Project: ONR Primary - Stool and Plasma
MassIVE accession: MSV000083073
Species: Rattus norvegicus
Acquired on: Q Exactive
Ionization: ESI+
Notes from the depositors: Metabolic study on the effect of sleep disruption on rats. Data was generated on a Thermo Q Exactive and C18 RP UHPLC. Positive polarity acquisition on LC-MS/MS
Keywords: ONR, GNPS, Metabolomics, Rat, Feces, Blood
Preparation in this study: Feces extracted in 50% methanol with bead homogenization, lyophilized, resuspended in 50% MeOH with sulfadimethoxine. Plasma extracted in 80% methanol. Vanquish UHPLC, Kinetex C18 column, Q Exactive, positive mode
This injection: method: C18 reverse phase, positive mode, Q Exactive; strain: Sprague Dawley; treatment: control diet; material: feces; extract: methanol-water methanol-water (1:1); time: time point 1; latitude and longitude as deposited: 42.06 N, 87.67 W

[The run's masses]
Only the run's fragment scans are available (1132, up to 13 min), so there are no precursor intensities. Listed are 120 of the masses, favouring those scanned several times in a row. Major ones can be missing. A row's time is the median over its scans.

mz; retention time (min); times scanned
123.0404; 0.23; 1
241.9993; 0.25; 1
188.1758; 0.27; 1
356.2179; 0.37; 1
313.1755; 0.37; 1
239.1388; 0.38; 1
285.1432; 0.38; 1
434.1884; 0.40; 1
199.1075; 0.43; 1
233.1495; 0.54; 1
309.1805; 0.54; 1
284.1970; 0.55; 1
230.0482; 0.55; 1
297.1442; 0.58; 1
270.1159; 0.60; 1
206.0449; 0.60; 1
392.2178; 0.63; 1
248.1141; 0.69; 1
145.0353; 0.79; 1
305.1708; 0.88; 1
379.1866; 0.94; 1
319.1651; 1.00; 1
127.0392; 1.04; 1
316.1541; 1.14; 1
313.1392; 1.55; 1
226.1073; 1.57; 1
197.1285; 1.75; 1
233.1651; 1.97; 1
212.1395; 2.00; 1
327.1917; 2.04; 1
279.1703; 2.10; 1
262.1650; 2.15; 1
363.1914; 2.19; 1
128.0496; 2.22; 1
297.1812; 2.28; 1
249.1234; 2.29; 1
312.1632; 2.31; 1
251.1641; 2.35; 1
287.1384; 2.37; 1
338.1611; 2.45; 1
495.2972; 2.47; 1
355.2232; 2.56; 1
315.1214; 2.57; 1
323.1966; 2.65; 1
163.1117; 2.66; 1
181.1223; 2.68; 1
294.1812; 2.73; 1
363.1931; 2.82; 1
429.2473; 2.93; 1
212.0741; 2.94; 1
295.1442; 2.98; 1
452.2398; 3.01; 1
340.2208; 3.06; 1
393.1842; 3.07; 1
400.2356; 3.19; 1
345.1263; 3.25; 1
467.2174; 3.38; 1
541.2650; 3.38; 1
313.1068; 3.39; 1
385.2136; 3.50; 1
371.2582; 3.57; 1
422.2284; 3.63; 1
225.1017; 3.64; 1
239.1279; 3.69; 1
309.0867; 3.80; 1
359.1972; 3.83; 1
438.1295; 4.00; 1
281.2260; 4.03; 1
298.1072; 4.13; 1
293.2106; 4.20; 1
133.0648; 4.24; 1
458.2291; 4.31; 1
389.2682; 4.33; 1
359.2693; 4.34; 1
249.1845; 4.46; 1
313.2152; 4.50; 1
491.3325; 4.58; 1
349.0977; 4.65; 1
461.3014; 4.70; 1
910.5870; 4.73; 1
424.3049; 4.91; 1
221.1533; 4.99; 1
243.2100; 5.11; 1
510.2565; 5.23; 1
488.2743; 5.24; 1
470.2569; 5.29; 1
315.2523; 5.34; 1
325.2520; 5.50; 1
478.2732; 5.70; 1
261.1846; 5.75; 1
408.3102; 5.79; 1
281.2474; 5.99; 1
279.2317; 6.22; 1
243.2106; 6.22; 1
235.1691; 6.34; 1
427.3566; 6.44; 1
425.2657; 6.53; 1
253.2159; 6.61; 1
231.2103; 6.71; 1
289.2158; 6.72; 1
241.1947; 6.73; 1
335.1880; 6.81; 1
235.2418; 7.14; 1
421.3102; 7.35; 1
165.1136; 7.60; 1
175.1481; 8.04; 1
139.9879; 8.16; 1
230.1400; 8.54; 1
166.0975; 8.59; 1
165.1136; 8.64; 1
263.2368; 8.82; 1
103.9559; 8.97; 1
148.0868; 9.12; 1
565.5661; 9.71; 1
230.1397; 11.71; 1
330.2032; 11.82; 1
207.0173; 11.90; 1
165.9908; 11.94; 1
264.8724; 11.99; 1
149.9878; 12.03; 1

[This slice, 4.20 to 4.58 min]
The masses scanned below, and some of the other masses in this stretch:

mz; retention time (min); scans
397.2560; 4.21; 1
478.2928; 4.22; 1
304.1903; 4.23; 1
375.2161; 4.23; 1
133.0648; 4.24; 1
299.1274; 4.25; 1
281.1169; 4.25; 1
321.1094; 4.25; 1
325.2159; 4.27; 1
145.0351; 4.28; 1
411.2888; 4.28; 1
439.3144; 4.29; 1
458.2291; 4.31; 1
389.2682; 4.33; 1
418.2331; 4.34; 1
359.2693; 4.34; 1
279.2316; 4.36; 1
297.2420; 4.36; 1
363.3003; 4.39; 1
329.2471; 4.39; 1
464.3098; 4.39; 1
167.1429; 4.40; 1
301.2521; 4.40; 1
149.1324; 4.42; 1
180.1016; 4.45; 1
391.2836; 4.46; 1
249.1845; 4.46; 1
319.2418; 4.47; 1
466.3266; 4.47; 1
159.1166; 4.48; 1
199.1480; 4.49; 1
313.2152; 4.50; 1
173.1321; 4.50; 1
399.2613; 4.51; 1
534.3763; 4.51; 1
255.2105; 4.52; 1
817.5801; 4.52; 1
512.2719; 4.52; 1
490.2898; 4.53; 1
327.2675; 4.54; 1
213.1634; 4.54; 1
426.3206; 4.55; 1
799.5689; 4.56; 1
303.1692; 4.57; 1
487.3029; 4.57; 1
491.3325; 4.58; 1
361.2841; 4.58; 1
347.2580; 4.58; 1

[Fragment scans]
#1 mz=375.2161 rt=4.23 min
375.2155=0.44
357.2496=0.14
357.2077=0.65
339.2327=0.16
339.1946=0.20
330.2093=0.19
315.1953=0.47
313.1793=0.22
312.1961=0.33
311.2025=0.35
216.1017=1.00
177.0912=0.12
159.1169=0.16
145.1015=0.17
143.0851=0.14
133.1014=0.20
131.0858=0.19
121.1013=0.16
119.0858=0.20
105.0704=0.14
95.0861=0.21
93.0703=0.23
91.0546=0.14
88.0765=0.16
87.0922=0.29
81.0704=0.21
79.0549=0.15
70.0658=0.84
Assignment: Ranked ion formulas (unconfirmed): C23H27N4O+, score 0.11. Losses from the precursor: H2O to 357.2077, C2H4O2 to 315.1953. By mass alone: 159.1169 C12H15+, 145.1015 C11H13+, 143.0851 C11H11+, 133.1014 C10H13+, 131.0858 C10H11+, 121.1013 C9H13+, 119.0858 C9H11+, 105.0704 C8H9+, 95.0861 C7H11+, 93.0703 C7H9+, 91.0546 C7H7+, 88.0765 C4H10NO+, 87.0922 C4H11N2+, 81.0704 C6H9+, 79.0549 C6H7+, 70.0658 C4H8N+. Often a marker: 70.0658 (proline immonium); isomers are possible.

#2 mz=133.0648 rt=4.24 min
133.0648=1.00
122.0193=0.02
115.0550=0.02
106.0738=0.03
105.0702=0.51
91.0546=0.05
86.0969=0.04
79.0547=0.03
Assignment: Composition C9H9O+; not identified further. (p = 1.00).
Peak assignments: 133.0648 C9H9O+ precursor; 115.0550 C9H7+ (H2O lost); 105.0702 C8H9+ (CO lost); 91.0546 C7H7+ (C2H2O lost); 79.0547 C6H7+ (C3H2O lost)

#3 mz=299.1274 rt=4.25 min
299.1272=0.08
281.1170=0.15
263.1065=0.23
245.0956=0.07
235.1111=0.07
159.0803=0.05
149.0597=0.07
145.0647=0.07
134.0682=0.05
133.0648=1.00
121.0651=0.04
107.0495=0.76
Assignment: Level 2: Enterolactone | C18H18O4 | [M+H]+ | O=C1OCC(Cc2cccc(O)c2)C1Cc1cccc(O)c1.
Peak assignments: 299.1272 C18H19O4+ precursor; 281.1170 C18H17O3+ (H2O lost); 263.1065 C18H15O2+ (2 H2O lost); 245.0956 C18H13O+ (3 H2O lost); 159.0803 C11H11O+; 149.0597 C9H9O2+; 145.0647 C10H9O+; 133.0648 C9H9O+; 121.0651 C8H9O+; 107.0495 C7H7O+ (piece *Cc1cccc(O)c1)

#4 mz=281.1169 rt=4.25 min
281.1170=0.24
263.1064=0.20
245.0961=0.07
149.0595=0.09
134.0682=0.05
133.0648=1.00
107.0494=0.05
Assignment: Comes out with scan 3, and together they fit one molecule, C18H18O4, as [M+H]+ there and [M+H-H2O]+ here. That would make the ion C18H17O3+.
Peak assignments: 281.1170 C18H17O3+ precursor; 263.1064 C18H15O2+ (H2O lost); 245.0961 C18H13O+ (2 H2O lost); 149.0595 C9H9O2+; 133.0648 C9H9O+; 107.0494 C7H7O+

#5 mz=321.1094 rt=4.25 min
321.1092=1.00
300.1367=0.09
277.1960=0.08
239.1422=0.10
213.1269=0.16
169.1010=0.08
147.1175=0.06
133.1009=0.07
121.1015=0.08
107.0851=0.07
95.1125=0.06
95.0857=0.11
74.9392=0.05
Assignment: Comes out with scan 3, and together they fit one molecule, C18H18O4, as [M+H]+ there and [M+Na]+ here. Without that clue: [M+Na]+ of C18H18O4; a weak lead is metochalcone, COc1ccc(C=CC(=O)c2ccc(OC)cc2OC)cc1 or something close to it. (p = 0.55).
Peak assignments: 321.1092 C18H18NaO4+ precursor; 213.1269 C15H17O+; 169.1010 C13H13+; 147.1175 C11H15+; 133.1009 C10H13+; 121.1015 C9H13+; 107.0851 C8H11+; 95.0857 C7H11+
Ranked candidates for C18H18O4 [M+Na]+: metochalcone, COc1ccc(C=CC(=O)c2ccc(OC)cc2OC)cc1 0.33; 1-(2,4-dimethoxyphenyl)-3-(2-methoxyphenyl)prop-2-en-1-one, COc1ccc(C(=O)C=Cc2ccccc2OC)c(OC)c1 0.04; 1-(2,6-dimethoxyphenyl)-3-(4-methoxyphenyl)prop-2-en-1-one, COc1ccc(C=CC(=O)c2c(OC)cccc2OC)cc1 0.03; none of these 0.60

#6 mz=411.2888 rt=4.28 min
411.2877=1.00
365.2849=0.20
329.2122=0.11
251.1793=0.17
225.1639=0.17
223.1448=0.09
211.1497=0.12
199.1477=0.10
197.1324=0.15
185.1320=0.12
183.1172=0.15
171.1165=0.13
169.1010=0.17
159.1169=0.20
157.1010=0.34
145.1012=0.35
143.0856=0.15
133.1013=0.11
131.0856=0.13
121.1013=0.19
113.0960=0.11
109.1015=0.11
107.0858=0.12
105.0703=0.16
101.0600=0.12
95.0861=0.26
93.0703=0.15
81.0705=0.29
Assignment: Losses from the precursor: CH2O2 to 365.2849. By mass alone: 171.1165 C13H15+, 169.1010 C13H13+, 159.1169 C12H15+, 157.1010 C12H13+, 145.1012 C11H13+, 143.0856 C11H11+, 133.1013 C10H13+, 131.0856 C10H11+, 121.1013 C9H13+, 109.1015 C8H13+, 107.0858 C8H11+, 105.0703 C8H9+, 101.0600 C5H9O2+, 95.0861 C7H11+, 93.0703 C7H9+, 81.0705 C6H9+.

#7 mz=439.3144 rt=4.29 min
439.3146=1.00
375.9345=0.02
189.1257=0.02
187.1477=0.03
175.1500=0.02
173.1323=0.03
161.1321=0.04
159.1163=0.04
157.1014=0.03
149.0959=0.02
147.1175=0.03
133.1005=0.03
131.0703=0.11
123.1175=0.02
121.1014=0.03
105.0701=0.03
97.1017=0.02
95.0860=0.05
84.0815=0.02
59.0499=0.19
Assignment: Ranked ion formulas (unconfirmed): C24H43N2O5+, score 0.16. By mass alone: 173.1323 C13H17+, 161.1321 C12H17+, 157.1014 C12H13+, 147.1175 C11H15+, 131.0703 C6H11O3+, 123.1175 C9H15+, 121.1014 C9H13+, 105.0701 C8H9+, 97.1017 C7H13+, 95.0860 C7H11+, 84.0815 C5H10N+, 59.0499 C3H7O+.

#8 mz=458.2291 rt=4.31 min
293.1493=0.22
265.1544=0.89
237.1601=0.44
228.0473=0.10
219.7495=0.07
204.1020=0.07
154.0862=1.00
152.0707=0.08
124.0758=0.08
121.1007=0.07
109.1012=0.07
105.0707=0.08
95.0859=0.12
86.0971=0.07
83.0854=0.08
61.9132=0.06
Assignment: Ranked ion formulas (unconfirmed): C24H32N3O6+, score 0.16. By mass alone: 152.0707 C8H10NO2+, 124.0758 C7H10NO+, 121.1007 C9H13+, 109.1012 C8H13+, 105.0707 C8H9+, 95.0859 C7H11+, 86.0971 C5H12N+, 83.0854 C6H11+.

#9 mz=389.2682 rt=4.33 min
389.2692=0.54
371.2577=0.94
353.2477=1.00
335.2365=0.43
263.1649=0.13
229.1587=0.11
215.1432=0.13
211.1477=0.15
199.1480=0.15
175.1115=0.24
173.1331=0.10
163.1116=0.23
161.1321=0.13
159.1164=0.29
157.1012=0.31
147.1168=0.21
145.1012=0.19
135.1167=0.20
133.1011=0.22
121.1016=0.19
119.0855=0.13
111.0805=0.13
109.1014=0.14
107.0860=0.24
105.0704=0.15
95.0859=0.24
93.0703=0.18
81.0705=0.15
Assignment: Likely formula C24H40O6 ([M+H-2H2O]+, ion C24H37O4+). (p = 0.81). Likely class: Steroids and steroid derivatives.
Peak assignments: 389.2692 C24H37O4+ precursor; 371.2577 C24H35O3+ (H2O lost); 353.2477 C24H33O2+ (2 H2O lost); 335.2365 C24H31O+ (3 H2O lost); 263.1649 C16H23O3+; 229.1587 C16H21O+; 215.1432 C15H19O+; 211.1477 C16H19+; 199.1480 C15H19+; 175.1115 C12H15O+; 173.1331 C13H17+; 163.1116 C11H15O+; 161.1321 C12H17+; 159.1164 C12H15+; 157.1012 C12H13+; 147.1168 C11H15+; 145.1012 C11H13+; 135.1167 C10H15+; 133.1011 C10H13+; 121.1016 C9H13+; 119.0855 C9H11+; 111.0805 C7H11O+; 109.1014 C8H13+; 107.0860 C8H11+; 105.0704 C8H9+; 95.0859 C7H11+; 93.0703 C7H9+; 81.0705 C6H9+
Ranked candidates: 3beta,7alpha,12alpha-Trihydroxychol-5-en-24-oic Acid, CC(CCC(=O)O)C1CCC2C3C(O)C=C4CC(O)CCC4(C)C3CC(O)C12C as [M+H-H2O]+ 0.11; CC(CCC(=O)O)C1CCC2C3C(O)C(O)C4CC(O)CCC4(C)C3CC(O)C12C as [M+H-2H2O]+ 0.05; CC(CCC(=O)O)C1CCC2C3C(=O)C(O)C4CC(O)CCC4(C)C3CCC12C as [M+H-H2O]+ 0.04; none of these 0.80

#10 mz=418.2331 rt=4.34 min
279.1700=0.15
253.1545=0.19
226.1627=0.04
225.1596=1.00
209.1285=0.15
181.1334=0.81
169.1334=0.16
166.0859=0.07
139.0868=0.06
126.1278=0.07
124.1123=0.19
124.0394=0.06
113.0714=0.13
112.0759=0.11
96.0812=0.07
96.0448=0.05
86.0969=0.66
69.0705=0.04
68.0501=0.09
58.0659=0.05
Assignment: Ranked ion formulas (unconfirmed): C22H32N3O5+, score 0.63. Top candidate: [M+H]+ of C22H31N3O5. Under C22H32N3O5+: assigned product ions: 279.1700 C15H23N2O3+, 253.1545 C13H21N2O3+, 225.1596 C12H21N2O2+, 209.1285 C11H17N2O2+, 181.1334 C10H17N2O+, 169.1334 C9H17N2O+, 166.0859 C9H12NO2+, 139.0868 C7H11N2O+, 126.1278 C8H16N+, 124.1123 C8H14N+, 124.0394 C6H6NO2+, 113.0714 C5H9N2O+, 112.0759 C6H10NO+, 96.0812 C6H10N+, 96.0448 C5H6NO+, 86.0969 C5H12N+, 69.0705 C5H9+, 68.0501 C4H6N+, 58.0659 C3H8N+.

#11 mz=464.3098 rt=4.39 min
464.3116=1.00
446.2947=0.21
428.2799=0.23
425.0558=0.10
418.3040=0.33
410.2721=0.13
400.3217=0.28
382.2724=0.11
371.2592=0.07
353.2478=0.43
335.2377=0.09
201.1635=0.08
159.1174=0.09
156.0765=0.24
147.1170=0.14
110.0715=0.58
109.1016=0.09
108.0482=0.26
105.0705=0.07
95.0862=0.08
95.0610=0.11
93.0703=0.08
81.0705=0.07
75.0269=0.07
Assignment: By mass alone: 159.1174 C12H15+, 156.0765 C6H10N3O2+, 147.1170 C11H15+, 110.0715 C5H8N3+, 109.1016 C8H13+, 105.0705 C8H9+, 95.0862 C7H11+, 95.0610 C5H7N2+, 93.0703 C7H9+, 81.0705 C6H9+. Often a marker: 110.0715 (histidine immonium); isomers are possible.

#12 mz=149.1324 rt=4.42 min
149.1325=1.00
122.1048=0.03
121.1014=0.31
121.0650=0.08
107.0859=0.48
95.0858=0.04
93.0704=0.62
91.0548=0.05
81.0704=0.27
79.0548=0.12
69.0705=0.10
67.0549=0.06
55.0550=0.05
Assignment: Composition C11H17+; not identified further. (p = 1.00).
Peak assignments: 149.1325 C11H17+ precursor; 121.1014 C9H13+ (C2H4 lost); 107.0859 C8H11+ (C3H6 lost); 95.0858 C7H11+ (C4H6 lost); 93.0704 C7H9+ (C4H8 lost); 91.0548 C7H7+ (C4H10 lost); 81.0704 C6H9+ (C5H8 lost); 79.0548 C6H7+ (C5H10 lost); 69.0705 C5H9+ (C6H8 lost); 67.0549 C5H7+ (C6H10 lost); 55.0550 C4H7+ (C7H10 lost)

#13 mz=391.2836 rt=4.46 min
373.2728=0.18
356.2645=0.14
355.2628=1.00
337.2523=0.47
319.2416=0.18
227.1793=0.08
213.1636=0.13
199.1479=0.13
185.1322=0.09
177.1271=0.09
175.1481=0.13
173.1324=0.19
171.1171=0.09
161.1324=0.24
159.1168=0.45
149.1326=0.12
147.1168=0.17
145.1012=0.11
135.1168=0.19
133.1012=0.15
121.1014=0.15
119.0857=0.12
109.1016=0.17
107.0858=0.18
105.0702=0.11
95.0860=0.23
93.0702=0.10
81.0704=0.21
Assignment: Likely formula C24H38O4 ([M+H]+, ion C24H39O4+). (p = 0.80). Likely class: Steroids and steroid derivatives.
Peak assignments: 373.2728 C24H37O3+ (H2O lost); 355.2628 C24H35O2+ (2 H2O lost); 337.2523 C24H33O+ (3 H2O lost); 319.2416 C24H31+; 227.1793 C17H23+; 213.1636 C16H21+; 199.1479 C15H19+; 185.1322 C14H17+; 177.1271 C12H17O+; 175.1481 C13H19+; 173.1324 C13H17+; 171.1171 C13H15+; 161.1324 C12H17+; 159.1168 C12H15+; 149.1326 C11H17+; 147.1168 C11H15+; 145.1012 C11H13+; 135.1168 C10H15+; 133.1012 C10H13+; 121.1014 C9H13+; 119.0857 C9H11+; 109.1016 C8H13+; 107.0858 C8H11+; 105.0702 C8H9+; 95.0860 C7H11+; 93.0702 C7H9+; 81.0704 C6H9+
Ranked candidates for C24H38O4 [M+H]+: 3beta,6beta-Dihydroxychol-4-en-24-oic Acid, CC(CCC(=O)O)C1CCC2C3CC(O)C4=CC(O)CCC4(C)C3CCC12C 0.06; 3beta,7beta-Dihydroxychol-5-en-24-oic Acid, CC(CCC(=O)O)C1CCC2C3C(O)C=C4CC(O)CCC4(C)C3CCC12C 0.06; none of these 0.88

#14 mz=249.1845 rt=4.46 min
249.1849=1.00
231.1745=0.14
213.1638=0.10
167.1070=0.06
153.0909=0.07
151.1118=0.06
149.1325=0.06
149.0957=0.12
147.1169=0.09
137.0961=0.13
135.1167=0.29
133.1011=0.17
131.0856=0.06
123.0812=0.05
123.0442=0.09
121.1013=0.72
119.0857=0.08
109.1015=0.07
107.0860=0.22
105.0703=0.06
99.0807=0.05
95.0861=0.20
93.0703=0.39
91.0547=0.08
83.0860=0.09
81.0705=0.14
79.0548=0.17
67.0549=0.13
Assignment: Composition C16H25O2+; not identified further. (p = 1.00).
Peak assignments: 249.1849 C16H25O2+ precursor; 231.1745 C16H23O+ (H2O lost); 213.1638 C16H21+ (2 H2O lost); 167.1070 C10H15O2+ (C6H10 lost); 153.0909 C9H13O2+ (C7H12 lost); 151.1118 C10H15O+ (C6H10O lost); 149.1325 C11H17+; 149.0957 C10H13O+; 147.1169 C11H15+; 137.0961 C9H13O+; 135.1167 C10H15+; 133.1011 C10H13+; 131.0856 C10H11+; 123.0812 C8H11O+; 123.0442 C7H7O2+; 121.1013 C9H13+; 119.0857 C9H11+; 109.1015 C8H13+; 107.0860 C8H11+; 105.0703 C8H9+; 99.0807 C6H11O+; 95.0861 C7H11+; 93.0703 C7H9+; 91.0547 C7H7+; 83.0860 C6H11+; 81.0705 C6H9+; 79.0548 C6H7+; 67.0549 C5H7+

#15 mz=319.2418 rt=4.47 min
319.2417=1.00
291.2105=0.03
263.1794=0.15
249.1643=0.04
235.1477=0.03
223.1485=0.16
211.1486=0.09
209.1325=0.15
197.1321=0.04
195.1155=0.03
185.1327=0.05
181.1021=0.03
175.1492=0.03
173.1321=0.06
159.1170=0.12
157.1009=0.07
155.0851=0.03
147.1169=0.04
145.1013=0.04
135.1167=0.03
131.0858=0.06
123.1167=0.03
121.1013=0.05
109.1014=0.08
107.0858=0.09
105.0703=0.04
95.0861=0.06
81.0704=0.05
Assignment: Best ion formula, uncertain: C24H31+. (p = 0.77).
Peak assignments: 319.2417 C24H31+ precursor; 291.2105 C22H27+ (C2H4 lost); 263.1794 C20H23+ (C4H8 lost); 249.1643 C19H21+ (C5H10 lost); 235.1477 C18H19+ (C6H12 lost); 223.1485 C17H19+ (C7H12 lost); 211.1486 C16H19+; 209.1325 C16H17+; 197.1321 C15H17+; 185.1327 C14H17+; 181.1021 C14H13+; 175.1492 C13H19+; 173.1321 C13H17+; 159.1170 C12H15+; 157.1009 C12H13+; 155.0851 C12H11+; 147.1169 C11H15+; 145.1013 C11H13+; 135.1167 C10H15+; 131.0858 C10H11+; 123.1167 C9H15+; 121.1013 C9H13+; 109.1014 C8H13+; 107.0858 C8H11+; 105.0703 C8H9+; 95.0861 C7H11+; 81.0704 C6H9+

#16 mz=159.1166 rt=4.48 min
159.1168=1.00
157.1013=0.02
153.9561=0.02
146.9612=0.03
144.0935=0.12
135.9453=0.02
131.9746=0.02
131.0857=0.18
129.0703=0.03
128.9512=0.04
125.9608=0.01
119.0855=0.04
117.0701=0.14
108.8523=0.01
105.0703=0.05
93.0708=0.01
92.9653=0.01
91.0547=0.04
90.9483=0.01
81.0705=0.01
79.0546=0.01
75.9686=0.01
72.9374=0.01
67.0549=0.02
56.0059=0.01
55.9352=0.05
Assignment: Composition C12H15+; not identified further. (p = 1.00).
Peak assignments: 159.1168 C12H15+ precursor; 144.0935 C11H12+•; 131.0857 C10H11+ (C2H4 lost); 129.0703 C10H9+ (C2H6 lost); 119.0855 C9H11+ (C3H4 lost); 117.0701 C9H9+ (C3H6 lost); 105.0703 C8H9+ (C4H6 lost); 93.0708 C7H9+ (C5H6 lost); 91.0547 C7H7+ (C5H8 lost); 81.0705 C6H9+ (C6H6 lost); 79.0546 C6H7+ (C6H8 lost); 67.0549 C5H7+ (C7H8 lost)
Ranked candidates for C12H16O [M+H-H2O]+: 4,6-dimethyl-1,2,3,4-tetrahydronaphthalen-1-ol, Cc1ccc2c(c1)C(C)CCC2O 0.09; 1,6-dimethyl-3,4-dihydro-2H-naphthalen-1-ol, Cc1ccc2c(c1)CCCC2(C)O 0.09; 4,5-dimethyl-1,2,3,4-tetrahydronaphthalen-1-ol, Cc1cccc2c1C(C)CCC2O 0.05; 2,2,5-trimethyl-1,3-dihydroinden-1-ol, Cc1ccc2c(c1)CC(C)(C)C2O 0.03; none of these 0.74

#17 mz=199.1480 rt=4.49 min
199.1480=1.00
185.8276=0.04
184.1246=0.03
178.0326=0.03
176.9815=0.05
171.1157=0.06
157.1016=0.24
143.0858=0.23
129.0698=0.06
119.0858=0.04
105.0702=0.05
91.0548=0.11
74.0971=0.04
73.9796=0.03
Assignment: Composition C15H19+; not identified further. (p = 1.00).
Peak assignments: 199.1480 C15H19+ precursor; 184.1246 C14H16+•; 157.1016 C12H13+ (C3H6 lost); 143.0858 C11H11+ (C4H8 lost); 129.0698 C10H9+ (C5H10 lost); 119.0858 C9H11+ (C6H8 lost); 105.0702 C8H9+ (C7H10 lost); 91.0548 C7H7+

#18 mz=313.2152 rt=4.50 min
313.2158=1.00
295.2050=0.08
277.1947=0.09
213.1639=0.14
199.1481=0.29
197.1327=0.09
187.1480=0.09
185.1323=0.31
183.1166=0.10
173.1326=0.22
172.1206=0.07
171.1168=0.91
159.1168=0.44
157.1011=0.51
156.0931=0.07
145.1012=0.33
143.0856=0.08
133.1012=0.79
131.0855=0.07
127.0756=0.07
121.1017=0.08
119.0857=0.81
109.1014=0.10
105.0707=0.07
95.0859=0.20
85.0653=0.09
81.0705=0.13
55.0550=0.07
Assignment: Best ion formula, uncertain: C21H29O2+. (p = 0.81).
Peak assignments: 313.2158 C21H29O2+ precursor; 295.2050 C21H27O+ (H2O lost); 277.1947 C21H25+ (2 H2O lost); 213.1639 C16H21+; 199.1481 C15H19+; 197.1327 C15H17+; 187.1480 C14H19+; 185.1323 C14H17+; 183.1166 C14H15+; 173.1326 C13H17+; 171.1168 C13H15+; 159.1168 C12H15+; 157.1011 C12H13+; 145.1012 C11H13+; 143.0856 C11H11+; 133.1012 C10H13+; 131.0855 C10H11+; 127.0756 C7H11O2+; 121.1017 C9H13+; 119.0857 C9H11+; 109.1014 C8H13+; 105.0707 C8H9+; 95.0859 C7H11+; 85.0653 C5H9O+; 81.0705 C6H9+; 55.0550 C4H7+

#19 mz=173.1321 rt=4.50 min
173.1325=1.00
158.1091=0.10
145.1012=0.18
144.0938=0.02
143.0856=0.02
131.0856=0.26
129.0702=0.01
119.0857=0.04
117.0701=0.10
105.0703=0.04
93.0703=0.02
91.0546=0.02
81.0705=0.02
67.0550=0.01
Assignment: Composition C13H17+; not identified further. (p = 1.00).
Peak assignments: 173.1325 C13H17+ precursor; 158.1091 C12H14+•; 145.1012 C11H13+ (C2H4 lost); 143.0856 C11H11+ (C2H6 lost); 131.0856 C10H11+ (C3H6 lost); 129.0702 C10H9+ (C3H8 lost); 119.0857 C9H11+ (C4H6 lost); 117.0701 C9H9+ (C4H8 lost); 105.0703 C8H9+ (C5H8 lost); 93.0703 C7H9+ (C6H8 lost); 91.0546 C7H7+ (C6H10 lost); 81.0705 C6H9+ (C7H8 lost); 67.0550 C5H7+

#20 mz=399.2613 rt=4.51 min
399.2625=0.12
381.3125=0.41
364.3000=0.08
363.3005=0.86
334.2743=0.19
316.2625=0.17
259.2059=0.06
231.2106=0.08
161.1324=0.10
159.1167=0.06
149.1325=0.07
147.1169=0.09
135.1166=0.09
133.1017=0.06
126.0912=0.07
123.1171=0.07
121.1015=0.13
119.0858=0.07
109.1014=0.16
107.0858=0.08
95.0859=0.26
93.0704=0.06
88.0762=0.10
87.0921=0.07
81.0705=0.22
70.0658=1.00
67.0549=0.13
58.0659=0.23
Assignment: By mass alone: 161.1324 C12H17+, 159.1167 C12H15+, 149.1325 C11H17+, 147.1169 C11H15+, 135.1166 C10H15+, 133.1017 C10H13+, 123.1171 C9H15+, 121.1015 C9H13+, 119.0858 C9H11+, 109.1014 C8H13+, 107.0858 C8H11+, 95.0859 C7H11+, 93.0704 C7H9+, 88.0762 C4H10NO+, 87.0921 C4H11N2+, 81.0705 C6H9+, 70.0658 C4H8N+, 67.0549 C5H7+. Often a marker: 70.0658 (proline immonium); isomers are possible.

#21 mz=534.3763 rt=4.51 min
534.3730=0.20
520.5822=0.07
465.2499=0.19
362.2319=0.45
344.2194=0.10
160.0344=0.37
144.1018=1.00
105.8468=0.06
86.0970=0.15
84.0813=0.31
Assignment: Ranked ion formulas (unconfirmed): C29H53NNaO6+, score 0.12. By mass alone: 86.0970 C5H12N+, 84.0813 C5H10N+. Often a marker: 84.0813 (lysine or pipecolate immonium); isomers are possible.

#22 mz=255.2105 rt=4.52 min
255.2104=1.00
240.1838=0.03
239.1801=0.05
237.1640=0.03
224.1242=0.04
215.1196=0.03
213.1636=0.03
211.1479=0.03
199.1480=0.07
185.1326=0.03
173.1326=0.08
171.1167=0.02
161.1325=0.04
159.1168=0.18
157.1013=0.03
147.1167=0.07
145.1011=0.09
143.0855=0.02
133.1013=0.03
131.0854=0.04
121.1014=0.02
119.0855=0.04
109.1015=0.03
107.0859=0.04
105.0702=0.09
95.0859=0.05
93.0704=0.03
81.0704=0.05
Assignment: Composition C19H27+; not identified further. (p = 0.96).
Peak assignments: 255.2104 C19H27+ precursor; 239.1801 C18H23+ (CH4 lost); 213.1636 C16H21+ (C3H6 lost); 211.1479 C16H19+ (C3H8 lost); 199.1480 C15H19+ (C4H8 lost); 185.1326 C14H17+ (C5H10 lost); 173.1326 C13H17+ (C6H10 lost); 171.1167 C13H15+ (C6H12 lost); 161.1325 C12H17+ (C7H10 lost); 159.1168 C12H15+ (C7H12 lost); 157.1013 C12H13+ (C7H14 lost); 147.1167 C11H15+; 145.1011 C11H13+; 143.0855 C11H11+; 133.1013 C10H13+; 131.0854 C10H11+; 121.1014 C9H13+; 119.0855 C9H11+; 109.1015 C8H13+; 107.0859 C8H11+; 105.0702 C8H9+; 95.0859 C7H11+; 93.0704 C7H9+; 81.0704 C6H9+
Ranked candidates: Androsterone, CC12CCC3C(CCC4CC(O)CCC43C)C1CCC2=O as [M+H-2H2O]+ 0.17; CC12CCCC1C1=CC=C3C=CCCC3(C)C1CC2 as [M+H]+ 0.16; none of these 0.67

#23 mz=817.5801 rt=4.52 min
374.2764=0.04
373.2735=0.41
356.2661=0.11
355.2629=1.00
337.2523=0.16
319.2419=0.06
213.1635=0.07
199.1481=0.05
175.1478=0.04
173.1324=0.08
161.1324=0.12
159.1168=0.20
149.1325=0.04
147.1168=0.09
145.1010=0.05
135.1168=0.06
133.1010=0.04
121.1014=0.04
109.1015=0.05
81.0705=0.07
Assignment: Composition C48H81O10+; not identified further. (p = 1.00). Likely class: Steroids and steroid derivatives.
Peak assignments: 373.2735 C24H37O3+; 355.2629 C24H35O2+; 337.2523 C24H33O+; 319.2419 C24H31+; 213.1635 C16H21+; 199.1481 C15H19+; 175.1478 C13H19+; 173.1324 C13H17+; 161.1324 C12H17+; 159.1168 C12H15+; 149.1325 C11H17+; 147.1168 C11H15+; 145.1010 C11H13+; 135.1168 C10H15+; 133.1010 C10H13+; 121.1014 C9H13+; 109.1015 C8H13+; 81.0705 C6H9+

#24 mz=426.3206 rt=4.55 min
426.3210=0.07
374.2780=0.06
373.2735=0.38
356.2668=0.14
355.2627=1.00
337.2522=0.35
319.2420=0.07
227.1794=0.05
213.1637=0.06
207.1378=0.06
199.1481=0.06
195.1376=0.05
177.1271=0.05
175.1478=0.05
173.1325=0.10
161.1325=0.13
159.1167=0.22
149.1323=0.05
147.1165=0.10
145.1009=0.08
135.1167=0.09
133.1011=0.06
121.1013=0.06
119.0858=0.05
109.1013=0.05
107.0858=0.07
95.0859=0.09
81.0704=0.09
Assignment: [M+NH4]+ of C24H40O5, probably Muricholic acid, CC(CCC(=O)O)C1CCC2C3C(O)C(O)C4CC(O)CCC4(C)C3CCC12C. (p = 0.73). Likely class: Steroids and steroid derivatives.
Peak assignments: 426.3210 C24H44NO5+ precursor; 373.2735 C24H37O3+ (2 H2O + NH3 lost); 355.2627 C24H35O2+; 337.2522 C24H33O+; 227.1794 C17H23+; 213.1637 C16H21+; 207.1378 C13H19O2+; 199.1481 C15H19+; 195.1376 C12H19O2+; 177.1271 C12H17O+; 175.1478 C13H19+; 173.1325 C13H17+; 161.1325 C12H17+; 159.1167 C12H15+; 149.1323 C11H17+; 147.1165 C11H15+; 145.1009 C11H13+; 135.1167 C10H15+; 133.1011 C10H13+; 121.1013 C9H13+; 119.0858 C9H11+; 109.1013 C8H13+; 107.0858 C8H11+; 95.0859 C7H11+; 81.0704 C6H9+
Ranked candidates for C24H40O5 [M+NH4]+: Muricholic acid, CC(CCC(=O)O)C1CCC2C3C(O)C(O)C4CC(O)CCC4(C)C3CCC12C 0.73; CC(CCC(=O)O)C1CCC2C3C(O)CC4CC(O)CCC4(C)C3C(O)CC12C 0.05; none of these 0.22

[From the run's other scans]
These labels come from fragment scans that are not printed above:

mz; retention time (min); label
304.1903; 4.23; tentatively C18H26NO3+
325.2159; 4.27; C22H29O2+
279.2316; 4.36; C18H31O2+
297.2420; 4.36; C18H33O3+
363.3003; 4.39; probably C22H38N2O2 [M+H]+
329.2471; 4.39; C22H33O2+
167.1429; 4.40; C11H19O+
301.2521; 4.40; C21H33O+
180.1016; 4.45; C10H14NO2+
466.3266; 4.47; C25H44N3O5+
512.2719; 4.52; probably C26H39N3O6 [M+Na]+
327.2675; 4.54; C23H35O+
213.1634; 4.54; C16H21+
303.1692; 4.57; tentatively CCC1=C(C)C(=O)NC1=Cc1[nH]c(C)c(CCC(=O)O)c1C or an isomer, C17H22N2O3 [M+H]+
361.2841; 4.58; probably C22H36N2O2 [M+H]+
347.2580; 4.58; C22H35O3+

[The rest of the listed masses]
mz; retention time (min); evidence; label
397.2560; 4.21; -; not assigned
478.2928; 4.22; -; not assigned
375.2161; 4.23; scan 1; not assigned
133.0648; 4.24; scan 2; C9H9O+
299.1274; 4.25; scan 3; putatively Enterolactone, C18H18O4 [M+H]+
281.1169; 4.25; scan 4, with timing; probably [M+H-H2O]+ of the molecule that gives 299.1274 (putatively Enterolactone)
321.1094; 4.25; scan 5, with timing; tentatively metochalcone or an isomer, C18H18O4 [M+Na]+, though it may just be [M+Na]+ of the molecule that gives 299.1274 (putatively Enterolactone)
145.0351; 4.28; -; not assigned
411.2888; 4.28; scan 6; not assigned
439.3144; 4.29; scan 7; not assigned
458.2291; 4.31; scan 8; not assigned
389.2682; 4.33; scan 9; probably C24H40O6 [M+H-2H2O]+
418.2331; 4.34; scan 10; not assigned
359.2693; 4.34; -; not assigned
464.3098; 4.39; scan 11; not assigned
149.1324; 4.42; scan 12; C11H17+
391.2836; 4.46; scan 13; probably C24H38O4 [M+H]+
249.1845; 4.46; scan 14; C16H25O2+
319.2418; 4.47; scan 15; tentatively C24H31+
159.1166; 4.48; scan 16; C12H15+
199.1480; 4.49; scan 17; C15H19+
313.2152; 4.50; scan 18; tentatively C21H29O2+
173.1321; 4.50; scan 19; C13H17+
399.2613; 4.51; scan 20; not assigned
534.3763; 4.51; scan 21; not assigned
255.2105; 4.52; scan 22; C19H27+
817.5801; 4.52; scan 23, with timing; probably [2M+H]+ of the molecule that gives 426.3206 (likely Muricholic acid)
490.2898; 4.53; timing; probably [M+H]+ of the molecule that gives 512.2719 (C26H39N3O6)
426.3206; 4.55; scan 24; likely Muricholic acid, C24H40O5 [M+NH4]+
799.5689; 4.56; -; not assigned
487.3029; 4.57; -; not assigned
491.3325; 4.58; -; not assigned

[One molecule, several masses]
- At 4.25 min, 2 masses probably come from one molecule, putatively Enterolactone (C18H18O4): 299.1274 [M+H]+ and 281.1169 [M+H-H2O]+.
- At 4.52 min, 2 masses probably come from one molecule, C26H39N3O6: 512.2719 [M+Na]+ and 490.2898 [M+H]+.
- At 4.55 min, 2 masses probably come from one molecule, likely Muricholic acid (C24H40O5): 426.3206 [M+NH4]+ and 817.5801 [2M+H]+.